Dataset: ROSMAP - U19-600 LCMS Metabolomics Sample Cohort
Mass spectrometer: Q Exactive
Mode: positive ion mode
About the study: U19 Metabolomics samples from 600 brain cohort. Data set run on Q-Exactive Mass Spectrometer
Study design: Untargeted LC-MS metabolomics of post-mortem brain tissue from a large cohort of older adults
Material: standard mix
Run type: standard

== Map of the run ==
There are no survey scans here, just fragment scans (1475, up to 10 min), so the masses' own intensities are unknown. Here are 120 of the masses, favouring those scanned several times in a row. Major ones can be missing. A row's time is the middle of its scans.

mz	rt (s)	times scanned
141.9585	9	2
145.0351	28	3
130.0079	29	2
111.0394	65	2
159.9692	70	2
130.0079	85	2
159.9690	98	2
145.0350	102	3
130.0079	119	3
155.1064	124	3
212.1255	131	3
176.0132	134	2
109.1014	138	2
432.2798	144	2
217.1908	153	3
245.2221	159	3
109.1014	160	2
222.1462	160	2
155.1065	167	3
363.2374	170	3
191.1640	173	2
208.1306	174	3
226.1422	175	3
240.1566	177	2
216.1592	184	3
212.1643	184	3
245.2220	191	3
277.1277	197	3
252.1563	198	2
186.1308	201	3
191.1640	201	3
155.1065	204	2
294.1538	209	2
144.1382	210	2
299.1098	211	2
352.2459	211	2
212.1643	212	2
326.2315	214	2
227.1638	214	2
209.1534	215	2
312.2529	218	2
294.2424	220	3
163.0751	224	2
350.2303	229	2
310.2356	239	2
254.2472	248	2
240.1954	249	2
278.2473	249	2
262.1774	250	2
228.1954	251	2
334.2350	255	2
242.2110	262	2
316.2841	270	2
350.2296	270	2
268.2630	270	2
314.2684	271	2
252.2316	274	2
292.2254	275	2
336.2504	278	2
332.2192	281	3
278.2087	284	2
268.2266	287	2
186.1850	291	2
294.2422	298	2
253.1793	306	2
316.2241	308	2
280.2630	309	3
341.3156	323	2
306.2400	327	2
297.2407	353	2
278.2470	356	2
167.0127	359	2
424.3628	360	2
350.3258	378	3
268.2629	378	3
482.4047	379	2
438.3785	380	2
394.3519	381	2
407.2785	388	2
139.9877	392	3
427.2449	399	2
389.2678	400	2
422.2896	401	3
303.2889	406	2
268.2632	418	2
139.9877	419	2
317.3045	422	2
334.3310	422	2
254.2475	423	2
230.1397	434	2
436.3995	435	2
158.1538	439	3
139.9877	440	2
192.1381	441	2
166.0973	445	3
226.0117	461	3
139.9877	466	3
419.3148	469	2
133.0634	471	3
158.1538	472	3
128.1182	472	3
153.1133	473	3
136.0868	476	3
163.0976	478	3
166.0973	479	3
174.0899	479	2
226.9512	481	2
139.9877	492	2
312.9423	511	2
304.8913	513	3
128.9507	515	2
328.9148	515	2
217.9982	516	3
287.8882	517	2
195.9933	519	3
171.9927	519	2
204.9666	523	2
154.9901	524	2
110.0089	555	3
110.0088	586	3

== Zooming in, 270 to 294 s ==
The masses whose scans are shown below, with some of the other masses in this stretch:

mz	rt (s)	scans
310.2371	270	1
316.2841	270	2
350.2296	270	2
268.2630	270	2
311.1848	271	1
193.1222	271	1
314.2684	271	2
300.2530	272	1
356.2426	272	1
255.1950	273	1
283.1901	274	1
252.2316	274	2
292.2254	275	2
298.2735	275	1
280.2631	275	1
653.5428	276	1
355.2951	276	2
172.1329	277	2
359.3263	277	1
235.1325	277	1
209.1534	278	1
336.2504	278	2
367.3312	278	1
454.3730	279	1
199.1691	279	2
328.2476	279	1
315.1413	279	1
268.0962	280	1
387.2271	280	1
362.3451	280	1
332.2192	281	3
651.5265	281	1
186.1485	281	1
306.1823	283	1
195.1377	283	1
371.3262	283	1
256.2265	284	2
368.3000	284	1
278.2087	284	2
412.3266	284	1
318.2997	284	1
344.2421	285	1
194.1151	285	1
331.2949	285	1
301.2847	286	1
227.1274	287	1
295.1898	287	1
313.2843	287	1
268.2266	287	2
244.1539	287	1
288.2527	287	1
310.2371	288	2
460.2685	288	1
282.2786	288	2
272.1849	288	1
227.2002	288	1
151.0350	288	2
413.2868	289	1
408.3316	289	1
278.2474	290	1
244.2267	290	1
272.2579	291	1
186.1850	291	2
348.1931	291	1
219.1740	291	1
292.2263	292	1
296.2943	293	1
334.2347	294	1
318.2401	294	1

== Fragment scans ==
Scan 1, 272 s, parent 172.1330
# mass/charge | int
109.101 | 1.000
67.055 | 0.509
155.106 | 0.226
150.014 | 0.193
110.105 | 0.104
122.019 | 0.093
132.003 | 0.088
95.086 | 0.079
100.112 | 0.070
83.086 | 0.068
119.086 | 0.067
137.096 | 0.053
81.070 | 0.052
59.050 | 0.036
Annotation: Likely formula C9H14O2 ([M+NH4]+, ion C9H18NO2+).
Assigned peaks:
  m/z 67.055 C5H7+ (C4H11NO2 lost)
  m/z 81.070 C6H9+ (C3H9NO2 lost)
  m/z 83.086 C6H11+ (C3H7NO2 lost)
  m/z 95.086 C7H11+ (C2H7NO2 lost)
  m/z 109.101 C8H13+ (CH5NO2 lost)
  m/z 119.086 C9H11+ (2 H2O + NH3 lost)
  m/z 137.096 C9H13O+ (H2O + NH3 lost)
  m/z 155.106 C9H15O2+ (NH3 lost)

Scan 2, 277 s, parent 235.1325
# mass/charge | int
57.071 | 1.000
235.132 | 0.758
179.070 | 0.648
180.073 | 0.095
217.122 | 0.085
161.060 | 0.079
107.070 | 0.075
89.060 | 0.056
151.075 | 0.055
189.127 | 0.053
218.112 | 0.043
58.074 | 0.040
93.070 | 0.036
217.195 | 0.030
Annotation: Likely formula C14H18O3 ([M+H]+, ion C14H19O3+).
Assigned peaks:
  m/z 57.071 C4H9+ (C10H10O3 lost)
  m/z 107.070 C4H11O3+ (C10H8 lost)
  m/z 151.075 C9H11O2+ (C5H8O lost)
  m/z 161.060 C10H9O2+ (C4H10O lost)
  m/z 179.070 C10H11O3+ (C4H8 lost)
  m/z 189.127 C13H17O+ (CH2O2 lost)
  m/z 217.122 C14H17O2+ (H2O lost)
  m/z 235.132 C14H19O3+ (precursor)
Chance of each structure for C14H18O3 [M+H]+:
  7-tert-butyl-5,8-dihydroxy-3,4-dihydro-2H-naphthalen-1-one, CC(C)(C)c1cc(O)c2c(c1O)C(=O)CCC2: 9%
  1-(3-acetyl-5-tert-butyl-2-hydroxyphenyl)ethanone, CC(=O)c1cc(C(C)(C)C)cc(C(C)=O)c1O: 4%
  CC(C)(C)c1cc(C(=O)O)c(O)c2c1CCC2: 4%
  something else: 83%

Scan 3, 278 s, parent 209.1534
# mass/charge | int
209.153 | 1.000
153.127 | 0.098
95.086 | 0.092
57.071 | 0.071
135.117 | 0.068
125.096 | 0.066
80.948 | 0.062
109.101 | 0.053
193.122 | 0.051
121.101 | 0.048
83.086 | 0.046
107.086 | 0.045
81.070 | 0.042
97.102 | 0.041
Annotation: The ion is C13H21O2+.
Assigned peaks:
  m/z 57.071 C4H9+ (C9H12O2 lost)
  m/z 81.070 C6H9+ (C7H12O2 lost)
  m/z 83.086 C6H11+ (C7H10O2 lost)
  m/z 95.086 C7H11+ (C6H10O2 lost)
  m/z 97.102 C7H13+ (C6H8O2 lost)
  m/z 107.086 C8H11+ (C5H10O2 lost)
  m/z 109.101 C8H13+ (C5H8O2 lost)
  m/z 121.101 C9H13+ (C4H8O2 lost)
  m/z 125.096 C8H13O+ (C5H8O lost)
  m/z 135.117 C10H15+ (C3H6O2 lost)
  m/z 153.127 C10H17O+ (C3H4O lost)
  m/z 193.122 C12H17O2+ (CH4 lost)
  m/z 209.153 C13H21O2+ (precursor)

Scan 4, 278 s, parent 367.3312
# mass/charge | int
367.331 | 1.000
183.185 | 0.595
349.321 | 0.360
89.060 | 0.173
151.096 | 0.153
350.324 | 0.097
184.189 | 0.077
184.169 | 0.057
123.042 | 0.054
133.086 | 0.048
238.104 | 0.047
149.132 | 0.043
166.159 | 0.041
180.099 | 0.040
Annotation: Likely formula C22H42N2O2 ([M+H]+, ion C22H43N2O2+).
Assigned peaks:
  m/z 149.132 C11H17+
  m/z 166.159 C11H20N+
  m/z 183.185 C11H23N2+ (C11H20O2 lost)
  m/z 184.169 C11H22NO+ (C11H21NO lost)
  m/z 349.321 C22H41N2O+ (H2O lost)
  m/z 367.331 C22H43N2O2+ (precursor)
Chance of each structure for C22H42N2O2 [M+H]+:
  1,13-diazacyclotetracosane-2,14-dione, O=C1CCCCCCCCCCNC(=O)CCCCCCCCCCN1: 49%
  something else: 51%

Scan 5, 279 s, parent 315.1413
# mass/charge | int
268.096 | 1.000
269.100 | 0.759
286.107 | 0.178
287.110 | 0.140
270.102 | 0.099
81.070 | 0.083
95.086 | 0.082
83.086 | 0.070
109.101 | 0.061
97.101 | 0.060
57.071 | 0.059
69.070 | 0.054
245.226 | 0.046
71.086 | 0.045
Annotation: Ion formula probably C18H20NO4+. The selected precursor is its M+1 isotope peak.

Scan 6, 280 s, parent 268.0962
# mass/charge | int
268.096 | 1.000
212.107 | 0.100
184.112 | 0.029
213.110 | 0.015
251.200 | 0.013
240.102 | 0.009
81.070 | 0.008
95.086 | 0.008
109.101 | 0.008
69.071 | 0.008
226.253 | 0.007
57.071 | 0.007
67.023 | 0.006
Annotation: The ion is C16H14NO3+. Likely class: Coumarins and derivatives.
Assigned peaks:
  m/z 81.070 C6H9+ (C10H5NO3 lost)
  m/z 184.112 C13H14N+ (C3O3 lost)
  m/z 212.107 C14H14NO+ (C2O2 lost)
  m/z 240.102 C15H14NO2+ (CO lost)
  m/z 268.096 C16H14NO3+ (precursor)

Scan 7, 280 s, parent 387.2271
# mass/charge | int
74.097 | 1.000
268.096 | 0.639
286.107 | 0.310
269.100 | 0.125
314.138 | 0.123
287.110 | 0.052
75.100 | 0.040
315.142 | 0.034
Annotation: Likely formula C22H30N2O4 ([M+H]+, ion C22H31N2O4+).
Assigned peaks:
  m/z 74.097 C4H12N+
  m/z 286.107 C16H16NO4+ (C6H15N lost)
  m/z 314.138 C18H20NO4+ (C4H11N lost)

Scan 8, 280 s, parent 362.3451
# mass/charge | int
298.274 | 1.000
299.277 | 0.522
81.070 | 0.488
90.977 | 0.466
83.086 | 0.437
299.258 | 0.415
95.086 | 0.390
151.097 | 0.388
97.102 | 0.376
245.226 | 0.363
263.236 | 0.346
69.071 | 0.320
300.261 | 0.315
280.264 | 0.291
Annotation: Fragments with one fitting formula: 151.097 C6H15O4+, 97.102 C7H13+, 95.086 C7H11+, 83.086 C6H11+, 81.070 C6H9+, 69.071 C5H9+.

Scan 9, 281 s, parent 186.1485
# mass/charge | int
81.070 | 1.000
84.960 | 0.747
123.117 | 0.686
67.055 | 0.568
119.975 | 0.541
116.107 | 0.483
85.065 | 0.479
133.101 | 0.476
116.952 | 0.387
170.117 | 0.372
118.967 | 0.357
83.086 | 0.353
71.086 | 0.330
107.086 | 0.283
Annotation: The ion is C10H20NO2+.
Assigned peaks:
  m/z 67.055 C5H7+ (C5H13NO2 lost)
  m/z 71.086 C5H11+ (C5H9NO2 lost)
  m/z 81.070 C6H9+ (C4H11NO2 lost)
  m/z 83.086 C6H11+ (C4H9NO2 lost)
  m/z 85.065 C5H9O+ (C5H11NO lost)
  m/z 107.086 C8H11+
  m/z 116.107 C6H14NO+ (C4H6O lost)
  m/z 123.117 C9H15+ (CH5NO2 lost)
  m/z 133.101 C10H13+ (2 H2O + NH3 lost)
  m/z 170.117 C9H16NO2+ (CH4 lost)
Chance of each structure for C10H16O2 [M+NH4]+:
  Massoia lactone, CCCCCC1CC=CC(=O)O1: 25%
  2-(3-methylbutyl)-2,5-dihydropyran-6-one, CC(C)CCC1C=CCC(=O)O1: 6%
  UNII-X12NB2ST6R, CCC=CCCC1CCC(=O)O1: 4%
  CC1CCC2C1C(=O)OC2(C)C: 4%
  3-ethyl-3a,4,5,6,7,7a-hexahydro-3H-1-benzofuran-2-one, CCC1C(=O)OC2CCCCC21: 3%
  something else: 58%

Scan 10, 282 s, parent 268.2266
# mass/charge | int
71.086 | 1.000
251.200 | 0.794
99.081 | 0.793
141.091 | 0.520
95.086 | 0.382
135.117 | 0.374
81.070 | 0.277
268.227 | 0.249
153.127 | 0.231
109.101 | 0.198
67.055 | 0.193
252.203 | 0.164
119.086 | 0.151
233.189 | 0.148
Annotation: The ion is C16H30NO2+.
Assigned peaks:
  m/z 67.055 C5H7+
  m/z 71.086 C5H11+ (C11H19NO2 lost)
  m/z 81.070 C6H9+ (C10H21NO2 lost)
  m/z 95.086 C7H11+ (C9H19NO2 lost)
  m/z 99.081 C6H11O+ (C10H19NO lost)
  m/z 109.101 C8H13+ (C8H17NO2 lost)
  m/z 119.086 C9H11+
  m/z 135.117 C10H15+ (C6H15NO2 lost)
  m/z 141.091 C8H13O2+ (C8H17N lost)
  m/z 153.127 C10H17O+ (C6H13NO lost)
  m/z 233.189 C16H25O+ (H2O + NH3 lost)
  m/z 251.200 C16H27O2+ (NH3 lost)
  m/z 268.227 C16H30NO2+ (precursor)

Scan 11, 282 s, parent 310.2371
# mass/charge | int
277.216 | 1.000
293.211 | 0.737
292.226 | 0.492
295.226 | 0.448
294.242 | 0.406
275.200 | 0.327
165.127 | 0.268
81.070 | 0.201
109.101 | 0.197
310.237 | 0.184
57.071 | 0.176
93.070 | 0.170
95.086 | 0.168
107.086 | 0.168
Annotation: Ion formula probably C18H32NO3+.
Assigned peaks:
  m/z 57.071 C4H9+
  m/z 81.070 C6H9+
  m/z 93.070 C7H9+
  m/z 95.086 C7H11+
  m/z 107.086 C8H11+
  m/z 109.101 C8H13+
  m/z 165.127 C11H17O+ (C7H15NO2 lost)
  m/z 275.200 C18H27O2+ (H2O + NH3 lost)
  m/z 292.226 C18H30NO2+ (H2O lost)
  m/z 293.211 C18H29O3+ (NH3 lost)
  m/z 310.237 C18H32NO3+ (precursor)

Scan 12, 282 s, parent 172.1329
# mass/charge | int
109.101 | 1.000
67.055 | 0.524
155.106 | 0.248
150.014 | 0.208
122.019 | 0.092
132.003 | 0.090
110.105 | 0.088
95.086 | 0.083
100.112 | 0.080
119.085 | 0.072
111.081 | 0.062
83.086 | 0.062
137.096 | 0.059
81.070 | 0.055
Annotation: The ion is C9H18NO2+.
Assigned peaks:
  m/z 67.055 C5H7+ (C4H11NO2 lost)
  m/z 81.070 C6H9+ (C3H9NO2 lost)
  m/z 83.086 C6H11+ (C3H7NO2 lost)
  m/z 95.086 C7H11+ (C2H7NO2 lost)
  m/z 109.101 C8H13+ (CH5NO2 lost)
  m/z 111.081 C7H11O+ (C2H7NO lost)
  m/z 119.085 C9H11+ (2 H2O + NH3 lost)
  m/z 137.096 C9H13O+ (H2O + NH3 lost)
  m/z 155.106 C9H15O2+ (NH3 lost)

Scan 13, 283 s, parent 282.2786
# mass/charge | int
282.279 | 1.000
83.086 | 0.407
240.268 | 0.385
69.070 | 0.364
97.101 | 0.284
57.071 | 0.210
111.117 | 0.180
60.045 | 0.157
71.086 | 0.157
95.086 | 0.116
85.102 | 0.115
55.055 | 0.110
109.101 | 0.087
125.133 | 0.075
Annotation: The ion is C18H36NO+.
Assigned peaks:
  m/z 55.055 C4H7+
  m/z 57.071 C4H9+
  m/z 60.045 C2H6NO+
  m/z 69.070 C5H9+
  m/z 71.086 C5H11+
  m/z 83.086 C6H11+ (C12H25NO lost)
  m/z 85.102 C6H13+ (C12H23NO lost)
  m/z 95.086 C7H11+ (C11H25NO lost)
  m/z 97.101 C7H13+ (C11H23NO lost)
  m/z 109.101 C8H13+ (C10H23NO lost)
  m/z 111.117 C8H15+ (C10H21NO lost)
  m/z 125.133 C9H17+ (C9H19NO lost)
  m/z 240.268 C16H34N+ (C2H2O lost)
  m/z 282.279 C18H36NO+ (precursor)
Chance of each structure:
  N-[(E)-hexadec-2-enyl]acetamide, CCCCCCCCCCCCCC=CCNC(C)=O as [M+H]+: 26%
  N-[(2S,3R)-3-hydroxyhexadecan-2-yl]acetamide, CCCCCCCCCCCCCC(O)C(C)NC(C)=O as [M+H-H2O]+: 8%
  something else: 66%

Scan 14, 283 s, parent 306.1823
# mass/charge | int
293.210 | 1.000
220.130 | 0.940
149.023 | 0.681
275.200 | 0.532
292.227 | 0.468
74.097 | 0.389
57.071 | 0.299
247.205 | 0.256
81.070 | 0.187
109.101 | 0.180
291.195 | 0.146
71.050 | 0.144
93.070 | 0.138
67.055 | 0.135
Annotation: Ion formula probably C16H29KNO2+. Another ion of the same compound would help confirm this. Much of the strong signal is not assigned to this ion.

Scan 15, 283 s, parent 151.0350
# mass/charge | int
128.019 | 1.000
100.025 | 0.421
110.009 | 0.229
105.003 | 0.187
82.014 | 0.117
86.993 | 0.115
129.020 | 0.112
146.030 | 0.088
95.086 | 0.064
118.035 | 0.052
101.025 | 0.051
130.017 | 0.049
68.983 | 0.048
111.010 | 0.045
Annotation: Likely magnesium adduct ion: MgC5H7N2O2+.

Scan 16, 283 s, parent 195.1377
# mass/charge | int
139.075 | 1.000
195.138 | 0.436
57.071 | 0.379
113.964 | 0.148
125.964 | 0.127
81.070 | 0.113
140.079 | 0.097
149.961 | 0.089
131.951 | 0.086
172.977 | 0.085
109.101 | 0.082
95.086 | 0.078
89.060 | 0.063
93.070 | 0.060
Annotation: Likely formula C12H18O2 ([M+H]+, ion C12H19O2+).
Assigned peaks:
  m/z 57.071 C4H9+ (C8H10O2 lost)
  m/z 81.070 C6H9+ (C6H10O2 lost)
  m/z 93.070 C7H9+ (C5H10O2 lost)
  m/z 95.086 C7H11+ (C5H8O2 lost)
  m/z 109.101 C8H13+ (C4H6O2 lost)
  m/z 139.075 C8H11O2+ (C4H8 lost)
  m/z 195.138 C12H19O2+ (precursor)

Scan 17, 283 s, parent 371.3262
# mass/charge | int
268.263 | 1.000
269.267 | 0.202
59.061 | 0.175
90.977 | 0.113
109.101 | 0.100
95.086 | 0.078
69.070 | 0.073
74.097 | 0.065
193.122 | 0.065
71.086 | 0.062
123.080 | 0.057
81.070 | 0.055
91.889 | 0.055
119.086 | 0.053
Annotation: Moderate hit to Myristamidopropyl betaine, CCCCCCCCCCCCCC(=O)NCCC[N+](C)(C)CC(=O)O; C21H43N2O3 as [M]+. The formula is firmer than the structure. Branching and double-bond position are not determined by this spectrum.
Assigned peaks:
  m/z 69.070 C5H9+
  m/z 71.086 C5H11+
  m/z 81.070 C6H9+
  m/z 95.086 C7H11+
  m/z 109.101 C8H13+
  m/z 268.263 C17H34NO+ (C4H9NO2 lost)

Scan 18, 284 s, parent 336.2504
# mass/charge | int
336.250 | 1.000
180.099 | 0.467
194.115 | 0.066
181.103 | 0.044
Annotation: Ion formula probably C18H35NNaO3+. This scan alone may not settle the call.
Assigned peaks:
  m/z 180.099 C8H15NNaO2+ (C10H20O lost)
  m/z 194.115 C9H17NNaO2+ (C9H18O lost)
  m/z 336.250 C18H35NNaO3+ (precursor)
Chance of each structure for C18H35NO3 [M+Na]+:
  N-palmitoylglycine, CCCCCCCCCCCCCCCC(=O)NCC(=O)O: 33%
  9-(nonanoylamino)nonanoic Acid, CCCCCCCCC(=O)NCCCCCCCCC(=O)O: 4%
  something else: 63%

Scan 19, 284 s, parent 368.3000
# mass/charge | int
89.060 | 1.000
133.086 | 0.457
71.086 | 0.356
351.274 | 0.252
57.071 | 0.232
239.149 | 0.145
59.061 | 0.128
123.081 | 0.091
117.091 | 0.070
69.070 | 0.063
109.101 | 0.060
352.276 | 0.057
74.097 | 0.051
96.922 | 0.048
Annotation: Likely formula C18H38O6 ([M+NH4]+, ion C18H42NO6+).
Assigned peaks:
  m/z 57.071 C4H9+
  m/z 69.070 C5H9+
  m/z 71.086 C5H11+
  m/z 89.060 C4H9O2+
  m/z 109.101 C8H13+
  m/z 117.091 C6H13O2+
  m/z 123.081 C8H11O+
  m/z 133.086 C6H13O3+
  m/z 239.149 C10H23O6+ (C8H19N lost)
  m/z 351.274 C18H39O6+ (NH3 lost)
Chance of each structure for C18H38O6 [M+NH4]+:
  3,6,9,12,15-Pentaoxatricosan-1-ol, CCCCCCCCOCCOCCOCCOCCOCCO: 29%
  CCC(C)CCCCOCCOCCOCCOCCOCCO: 11%
  something else: 60%

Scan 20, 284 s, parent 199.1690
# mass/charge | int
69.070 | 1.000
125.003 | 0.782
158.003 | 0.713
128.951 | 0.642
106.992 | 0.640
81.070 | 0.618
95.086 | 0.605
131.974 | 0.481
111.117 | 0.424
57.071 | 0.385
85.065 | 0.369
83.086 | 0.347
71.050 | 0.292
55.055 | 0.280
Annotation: Likely formula C12H22O2 ([M+H]+, ion C12H23O2+).
Assigned peaks:
  m/z 55.055 C4H7+ (C8H16O2 lost)
  m/z 57.071 C4H9+ (C8H14O2 lost)
  m/z 69.070 C5H9+ (C7H14O2 lost)
  m/z 71.050 C4H7O+ (C8H16O lost)
  m/z 81.070 C6H9+ (C6H14O2 lost)
  m/z 83.086 C6H11+ (C6H12O2 lost)
  m/z 85.065 C5H9O+ (C7H14O lost)
  m/z 95.086 C7H11+ (C5H12O2 lost)
  m/z 111.117 C8H15+ (C4H8O2 lost)

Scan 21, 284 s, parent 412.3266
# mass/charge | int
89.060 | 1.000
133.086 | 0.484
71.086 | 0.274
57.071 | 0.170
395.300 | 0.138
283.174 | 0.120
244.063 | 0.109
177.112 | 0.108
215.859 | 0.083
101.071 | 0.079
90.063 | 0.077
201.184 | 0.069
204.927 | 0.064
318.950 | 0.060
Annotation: Likely formula C20H42O7 ([M+NH4]+, ion C20H46NO7+). Likely class: Organooxygen compounds.
Assigned peaks:
  m/z 57.071 C4H9+
  m/z 71.086 C5H11+
  m/z 89.060 C4H9O2+
  m/z 133.086 C6H13O3+
  m/z 177.112 C8H17O4+
  m/z 201.184 C12H25O2+
  m/z 395.300 C20H43O7+ (NH3 lost)
Chance of each structure for C20H42O7 [M+NH4]+:
  CCCCCCCCOCCOCCOCCOCCOCCOCCO: 47%
  CCCCC(CC)COCCOCCOCCOCCOCCOCCO: 4%
  something else: 49%

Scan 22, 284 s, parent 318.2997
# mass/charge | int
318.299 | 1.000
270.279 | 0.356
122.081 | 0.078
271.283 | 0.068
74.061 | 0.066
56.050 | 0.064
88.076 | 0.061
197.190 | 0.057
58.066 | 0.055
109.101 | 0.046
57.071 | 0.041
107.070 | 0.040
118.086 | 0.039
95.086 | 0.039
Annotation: Ion formula probably C18H40NO3+.
Assigned peaks:
  m/z 56.050 C3H6N+
  m/z 57.071 C4H9+
  m/z 58.066 C3H8N+
  m/z 74.061 C3H8NO+
  m/z 88.076 C4H10NO+
  m/z 95.086 C7H11+
  m/z 107.070 C4H11O3+
  m/z 109.101 C8H13+
  m/z 118.086 C5H12NO2+
  m/z 122.081 C4H12NO3+ (C14H28 lost)
  m/z 318.299 C18H40NO3+ (precursor)

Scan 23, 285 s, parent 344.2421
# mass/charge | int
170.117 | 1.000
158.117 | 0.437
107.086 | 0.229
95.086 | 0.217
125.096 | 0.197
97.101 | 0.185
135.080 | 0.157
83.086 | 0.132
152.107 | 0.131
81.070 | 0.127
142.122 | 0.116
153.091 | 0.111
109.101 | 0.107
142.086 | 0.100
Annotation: The ion is C18H34NO5+.
Assigned peaks:
  m/z 81.070 C6H9+
  m/z 83.086 C6H11+
  m/z 95.086 C7H11+
  m/z 97.101 C7H13+
  m/z 107.086 C8H11+
  m/z 109.101 C8H13+
  m/z 125.096 C8H13O+
  m/z 135.080 C9H11O+
  m/z 142.086 C7H12NO2+
  m/z 142.122 C8H16NO+
  m/z 152.107 C9H14NO+ (C9H20O4 lost)
  m/z 153.091 C9H13O2+ (C9H21NO3 lost)
  m/z 158.117 C8H16NO2+ (C10H18O3 lost)
  m/z 170.117 C9H16NO2+ (C9H18O3 lost)

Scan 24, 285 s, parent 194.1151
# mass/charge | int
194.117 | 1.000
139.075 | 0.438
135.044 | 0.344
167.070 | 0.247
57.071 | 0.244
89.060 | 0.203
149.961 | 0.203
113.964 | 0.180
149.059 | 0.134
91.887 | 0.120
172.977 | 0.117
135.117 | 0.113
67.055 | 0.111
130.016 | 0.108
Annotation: The ion is C9H17NNaO2+. Another ion of the same compound would help confirm this.

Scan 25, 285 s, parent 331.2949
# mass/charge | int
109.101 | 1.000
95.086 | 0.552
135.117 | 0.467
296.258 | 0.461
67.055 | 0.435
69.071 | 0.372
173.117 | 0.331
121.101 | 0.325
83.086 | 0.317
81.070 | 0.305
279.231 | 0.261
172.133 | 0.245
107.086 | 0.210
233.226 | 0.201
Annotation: Ion formula probably C18H39N2O3+. Another ion of the same compound would help confirm this.
Assigned peaks:
  m/z 67.055 C5H7+
  m/z 69.071 C5H9+
  m/z 81.070 C6H9+
  m/z 83.086 C6H11+
  m/z 95.086 C7H11+
  m/z 107.086 C8H11+
  m/z 109.101 C8H13+
  m/z 121.101 C9H13+
  m/z 135.117 C10H15+
  m/z 172.133 C9H18NO2+ (C9H21NO lost)
  m/z 173.117 C9H17O3+ (C9H22N2 lost)
  m/z 233.226 C17H29+
  m/z 296.258 C18H34NO2+ (H2O + NH3 lost)

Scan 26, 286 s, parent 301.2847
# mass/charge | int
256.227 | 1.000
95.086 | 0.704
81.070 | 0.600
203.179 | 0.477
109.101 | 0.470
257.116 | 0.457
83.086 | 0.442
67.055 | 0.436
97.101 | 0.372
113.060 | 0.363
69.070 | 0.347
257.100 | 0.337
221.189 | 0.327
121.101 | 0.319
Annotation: Ion formula probably C17H37N2O2+. This scan alone may not settle the call.
Assigned peaks:
  m/z 67.055 C5H7+
  m/z 69.070 C5H9+
  m/z 81.070 C6H9+
  m/z 83.086 C6H11+
  m/z 95.086 C7H11+
  m/z 97.101 C7H13+
  m/z 109.101 C8H13+
  m/z 113.060 C6H9O2+
  m/z 121.101 C9H13+
  m/z 256.227 C15H30NO2+ (C2H7N lost)

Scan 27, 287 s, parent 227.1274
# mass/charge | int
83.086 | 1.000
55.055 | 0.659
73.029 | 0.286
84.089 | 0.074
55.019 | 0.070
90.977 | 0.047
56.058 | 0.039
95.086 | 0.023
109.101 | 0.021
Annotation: Likely formula C12H18O4 ([M+H]+, ion C12H19O4+).
Assigned peaks:
  m/z 55.019 C3H3O+ (C9H16O3 lost)
  m/z 55.055 C4H7+ (C8H12O4 lost)
  m/z 73.029 C3H5O2+ (C9H14O2 lost)
  m/z 83.086 C6H11+ (C6H8O4 lost)
Chance of each structure for C12H18O4 [M+H]+:
  1,6-Bis(acryloyloxy)hexane, C=CC(=O)OCCCCCCOC(=O)C=C: 49%
  (3-methyl-5-prop-2-enoyloxypentyl) prop-2-enoate, C=CC(=O)OCCC(C)CCOC(=O)C=C: 7%
  2-prop-2-enoyloxyhexyl prop-2-enoate, C=CC(=O)OCC(CCCC)OC(=O)C=C: 4%
  5-prop-2-enoyloxyhexyl prop-2-enoate, C=CC(=O)OCCCCC(C)OC(=O)C=C: 4%
  something else: 36%

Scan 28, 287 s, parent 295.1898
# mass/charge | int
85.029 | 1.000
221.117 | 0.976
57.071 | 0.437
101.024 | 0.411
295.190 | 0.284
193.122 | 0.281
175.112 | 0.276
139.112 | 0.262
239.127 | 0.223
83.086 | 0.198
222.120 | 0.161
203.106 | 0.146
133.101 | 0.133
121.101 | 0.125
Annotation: Likely formula C17H26O4 ([M+H]+, ion C17H27O4+).
Assigned peaks:
  m/z 57.071 C4H9+
  m/z 83.086 C6H11+
  m/z 85.029 C4H5O2+
  m/z 101.024 C4H5O3+ (C13H22O lost)
  m/z 121.101 C9H13+ (C8H14O4 lost)
  m/z 133.101 C10H13+ (C7H14O4 lost)
  m/z 139.112 C9H15O+ (C8H12O3 lost)
  m/z 175.112 C12H15O+ (C5H12O3 lost)
  m/z 193.122 C12H17O2+ (C5H10O2 lost)
  m/z 221.117 C13H17O3+ (C4H10O lost)
  m/z 239.127 C13H19O4+ (C4H8 lost)
  m/z 295.190 C17H27O4+ (precursor)

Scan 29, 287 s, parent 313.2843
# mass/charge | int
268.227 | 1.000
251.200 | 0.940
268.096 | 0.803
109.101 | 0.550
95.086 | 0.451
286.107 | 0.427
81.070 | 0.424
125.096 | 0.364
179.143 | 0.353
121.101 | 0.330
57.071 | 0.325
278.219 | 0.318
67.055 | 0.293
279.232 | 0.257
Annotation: Ion formula probably C18H37N2O2+. Another ion of the same compound would help confirm this.
Assigned peaks:
  m/z 57.071 C4H9+
  m/z 67.055 C5H7+
  m/z 81.070 C6H9+
  m/z 95.086 C7H11+
  m/z 109.101 C8H13+
  m/z 121.101 C9H13+
  m/z 125.096 C8H13O+ (C10H24N2O lost)
  m/z 268.227 C16H30NO2+ (C2H7N lost)

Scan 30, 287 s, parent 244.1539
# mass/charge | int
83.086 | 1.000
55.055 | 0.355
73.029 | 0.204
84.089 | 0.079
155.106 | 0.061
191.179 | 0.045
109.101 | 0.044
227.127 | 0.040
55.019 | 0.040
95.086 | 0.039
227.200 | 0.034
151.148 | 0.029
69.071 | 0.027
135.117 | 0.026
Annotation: Comes out with scan 27, and together they fit one molecule, C12H18O4, as [M+H]+ there and [M+NH4]+ here. Tentatively 1,6-Bis(acryloyloxy)hexane, C=CC(=O)OCCCCCCOC(=O)C=C (C12H18O4, [M+NH4]+).
Assigned peaks:
  m/z 55.019 C3H3O+ (C9H19NO3 lost)
  m/z 55.055 C4H7+ (C8H15NO4 lost)
  m/z 73.029 C3H5O2+ (C9H17NO2 lost)
  m/z 83.086 C6H11+ (C6H11NO4 lost)
  m/z 109.101 C8H13+ (C4H9NO4 lost)
  m/z 155.106 C9H15O2+ (C3H7NO2 lost)
  m/z 227.127 C12H19O4+ (NH3 lost)
Chance of each structure for C12H18O4 [M+NH4]+:
  1,6-Bis(acryloyloxy)hexane, C=CC(=O)OCCCCCCOC(=O)C=C: 61%
  (3-methyl-5-prop-2-enoyloxypentyl) prop-2-enoate, C=CC(=O)OCCC(C)CCOC(=O)C=C: 7%
  2-prop-2-enoyloxyhexyl prop-2-enoate, C=CC(=O)OCC(CCCC)OC(=O)C=C: 4%
  5-prop-2-enoyloxyhexyl prop-2-enoate, C=CC(=O)OCCCCC(C)OC(=O)C=C: 3%
  something else: 25%

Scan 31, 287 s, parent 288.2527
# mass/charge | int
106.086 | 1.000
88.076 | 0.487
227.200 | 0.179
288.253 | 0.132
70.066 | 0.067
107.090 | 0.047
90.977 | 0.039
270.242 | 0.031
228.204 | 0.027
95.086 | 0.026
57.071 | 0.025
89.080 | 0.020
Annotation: C16H33NO3, seen as [M+H]+. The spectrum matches Lauryl diethanolamide, CCCCCCCCCCCC(=O)N(CCO)CCO (MSI level 2). The spectrum does not place double bonds or branches.
Assigned peaks:
  m/z 57.071 C4H9+
  m/z 70.066 C4H8N+
  m/z 88.076 C4H10NO+
  m/z 95.086 C7H11+
  m/z 106.086 C4H12NO2+ (C12H22O lost)
  m/z 227.200 C14H27O2+ (C2H7NO lost)
  m/z 270.242 C16H32NO2+ (H2O lost)
  m/z 288.253 C16H34NO3+ (precursor)

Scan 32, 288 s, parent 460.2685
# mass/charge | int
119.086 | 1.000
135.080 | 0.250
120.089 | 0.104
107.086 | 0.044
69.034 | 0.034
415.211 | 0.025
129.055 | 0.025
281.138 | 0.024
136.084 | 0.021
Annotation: Tentative formulas, best first: C26H38NO6+, score 0.84. Under C26H38NO6+: peaks explained: 135.080 C9H11O+, 119.086 C9H11+, 107.086 C8H11+. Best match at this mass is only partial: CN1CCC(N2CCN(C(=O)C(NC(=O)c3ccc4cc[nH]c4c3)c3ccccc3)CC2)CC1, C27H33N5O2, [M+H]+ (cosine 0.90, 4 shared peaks).

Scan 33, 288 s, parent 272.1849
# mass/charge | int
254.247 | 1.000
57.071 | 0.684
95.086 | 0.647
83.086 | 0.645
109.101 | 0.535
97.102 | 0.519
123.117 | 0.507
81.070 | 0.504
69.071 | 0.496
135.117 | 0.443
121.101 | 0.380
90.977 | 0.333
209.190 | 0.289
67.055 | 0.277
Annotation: Ion formula probably C14H26NO4+.
Assigned peaks:
  m/z 57.071 C4H9+
  m/z 67.055 C5H7+
  m/z 69.071 C5H9+
  m/z 81.070 C6H9+ (C8H17NO4 lost)
  m/z 83.086 C6H11+ (C8H15NO4 lost)
  m/z 95.086 C7H11+ (C7H15NO4 lost)
  m/z 97.102 C7H13+ (C7H13NO4 lost)
  m/z 109.101 C8H13+ (C6H13NO4 lost)
  m/z 121.101 C9H13+ (C5H13NO4 lost)
  m/z 123.117 C9H15+ (C5H11NO4 lost)
  m/z 135.117 C10H15+ (C4H11NO4 lost)

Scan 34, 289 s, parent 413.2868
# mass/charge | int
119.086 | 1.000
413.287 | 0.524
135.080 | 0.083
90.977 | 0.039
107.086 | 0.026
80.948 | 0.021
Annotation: Likely formula C21H42O6 ([M+Na]+, ion C21H42NaO6+). Another ion of the same compound would help confirm this.
Assigned peaks:
  m/z 119.086 C9H11+
  m/z 135.080 C9H11O+
  m/z 413.287 C21H42NaO6+ (precursor)

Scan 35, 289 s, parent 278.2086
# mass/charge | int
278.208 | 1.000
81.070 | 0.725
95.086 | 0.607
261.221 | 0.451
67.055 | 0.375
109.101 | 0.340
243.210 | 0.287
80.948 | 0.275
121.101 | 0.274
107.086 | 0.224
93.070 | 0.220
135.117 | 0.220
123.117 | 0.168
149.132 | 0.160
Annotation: The ion is C15H29NNaO2+. Another ion of the same compound would help confirm this.
Assigned peaks:
  m/z 67.055 C5H7+
  m/z 81.070 C6H9+ (C9H20NNaO2 lost)
  m/z 93.070 C7H9+
  m/z 95.086 C7H11+ (C8H18NNaO2 lost)
  m/z 107.086 C8H11+
  m/z 109.101 C8H13+ (C7H16NNaO2 lost)
  m/z 121.101 C9H13+
  m/z 123.117 C9H15+ (C6H14NNaO2 lost)
  m/z 135.117 C10H15+
  m/z 149.132 C11H17+
  m/z 278.208 C15H29NNaO2+ (precursor)

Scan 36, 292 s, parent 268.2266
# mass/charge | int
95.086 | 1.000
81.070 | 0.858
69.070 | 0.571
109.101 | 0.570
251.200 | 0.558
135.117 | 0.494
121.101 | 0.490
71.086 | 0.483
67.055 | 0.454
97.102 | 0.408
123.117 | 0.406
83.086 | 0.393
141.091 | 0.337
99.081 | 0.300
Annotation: The ion is C16H30NO2+.
Assigned peaks:
  m/z 67.055 C5H7+
  m/z 69.070 C5H9+ (C11H21NO2 lost)
  m/z 71.086 C5H11+ (C11H19NO2 lost)
  m/z 81.070 C6H9+ (C10H21NO2 lost)
  m/z 83.086 C6H11+ (C10H19NO2 lost)
  m/z 95.086 C7H11+ (C9H19NO2 lost)
  m/z 97.102 C7H13+ (C9H17NO2 lost)
  m/z 99.081 C6H11O+ (C10H19NO lost)
  m/z 109.101 C8H13+ (C8H17NO2 lost)
  m/z 121.101 C9H13+ (C7H17NO2 lost)
  m/z 123.117 C9H15+ (C7H15NO2 lost)
  m/z 135.117 C10H15+ (C6H15NO2 lost)
  m/z 141.091 C8H13O2+ (C8H17N lost)
  m/z 251.200 C16H27O2+ (NH3 lost)

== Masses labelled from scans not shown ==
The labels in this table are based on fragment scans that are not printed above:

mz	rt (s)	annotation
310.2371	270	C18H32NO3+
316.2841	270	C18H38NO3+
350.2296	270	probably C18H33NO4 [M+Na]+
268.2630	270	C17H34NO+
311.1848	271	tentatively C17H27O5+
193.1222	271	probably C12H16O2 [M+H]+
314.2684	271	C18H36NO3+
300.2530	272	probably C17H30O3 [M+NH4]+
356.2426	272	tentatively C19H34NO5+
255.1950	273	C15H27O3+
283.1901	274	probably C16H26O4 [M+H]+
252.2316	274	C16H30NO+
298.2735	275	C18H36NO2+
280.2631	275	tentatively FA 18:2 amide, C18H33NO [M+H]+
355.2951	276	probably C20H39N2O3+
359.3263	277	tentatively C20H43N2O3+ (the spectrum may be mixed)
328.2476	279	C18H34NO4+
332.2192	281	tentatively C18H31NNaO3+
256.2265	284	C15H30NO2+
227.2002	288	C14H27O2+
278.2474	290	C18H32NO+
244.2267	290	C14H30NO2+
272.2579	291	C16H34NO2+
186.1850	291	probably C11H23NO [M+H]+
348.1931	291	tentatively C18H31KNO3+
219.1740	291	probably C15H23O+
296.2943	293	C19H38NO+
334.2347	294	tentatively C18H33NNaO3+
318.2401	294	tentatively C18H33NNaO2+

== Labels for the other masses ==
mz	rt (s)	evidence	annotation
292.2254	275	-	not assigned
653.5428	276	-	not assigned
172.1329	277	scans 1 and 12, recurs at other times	probably C9H14O2 [M+NH4]+ (perhaps background, or a peak's tail)
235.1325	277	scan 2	probably C14H18O3 [M+H]+
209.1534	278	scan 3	C13H21O2+
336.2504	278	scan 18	tentatively C18H35NNaO3+
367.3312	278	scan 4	probably C22H42N2O2 [M+H]+
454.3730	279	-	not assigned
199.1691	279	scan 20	probably C12H22O2 [M+H]+
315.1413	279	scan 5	perhaps an isotope peak of C18H20NO4+
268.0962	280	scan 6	C16H14NO3+
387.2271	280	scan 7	probably C22H30N2O4 [M+H]+
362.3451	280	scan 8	not assigned
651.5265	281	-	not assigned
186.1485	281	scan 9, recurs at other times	C10H20NO2+ (perhaps background, or a peak's tail)
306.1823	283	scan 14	tentatively C16H29KNO2+ (the spectrum may be mixed)
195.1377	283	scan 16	probably C12H18O2 [M+H]+
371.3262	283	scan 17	tentatively Myristamidopropyl betaine or an isomer, C21H43N2O3 [M]+, usually a lab contaminant
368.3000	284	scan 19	probably C18H38O6 [M+NH4]+
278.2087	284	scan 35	probably C15H29NNaO2+
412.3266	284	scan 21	probably C20H42O7 [M+NH4]+
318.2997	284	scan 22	tentatively C18H40NO3+
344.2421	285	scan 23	C18H34NO5+
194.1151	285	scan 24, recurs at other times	probably C9H17NNaO2+ (perhaps background, or a peak's tail)
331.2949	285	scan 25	tentatively C18H39N2O3+
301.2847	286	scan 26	tentatively C17H37N2O2+
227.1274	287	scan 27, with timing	probably [M+H]+ of the molecule that gives 244.1539 (tentatively 1,6-Bis(acryloyloxy)hexane), usually a lab contaminant
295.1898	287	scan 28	probably C17H26O4 [M+H]+
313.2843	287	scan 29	tentatively C18H37N2O2+
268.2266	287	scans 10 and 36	C16H30NO2+
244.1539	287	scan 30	tentatively 1,6-Bis(acryloyloxy)hexane, C12H18O4 [M+NH4]+, usually a lab contaminant
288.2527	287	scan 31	putatively Lauryl diethanolamide or an isomer, C16H33NO3 [M+H]+, usually a lab contaminant
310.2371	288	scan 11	tentatively C18H32NO3+
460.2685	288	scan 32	not assigned
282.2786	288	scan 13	C18H36NO+
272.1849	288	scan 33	tentatively C14H26NO4+
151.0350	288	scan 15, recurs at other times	probably a magnesium adduct ion (perhaps background, or a peak's tail)
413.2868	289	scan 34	probably C21H42O6 [M+Na]+
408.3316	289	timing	probably [M+NH4]+ of the molecule that gives 413.2868 (C21H42O6)
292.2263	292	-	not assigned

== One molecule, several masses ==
- At 287 s, 2 masses probably come from one molecule, tentatively 1,6-Bis(acryloyloxy)hexane (C12H18O4), usually a lab contaminant: 244.1539 [M+NH4]+ and 227.1274 [M+H]+.
- At 289 s, 2 masses probably come from one molecule, C21H42O6: 413.2868 [M+Na]+ and 408.3316 [M+NH4]+.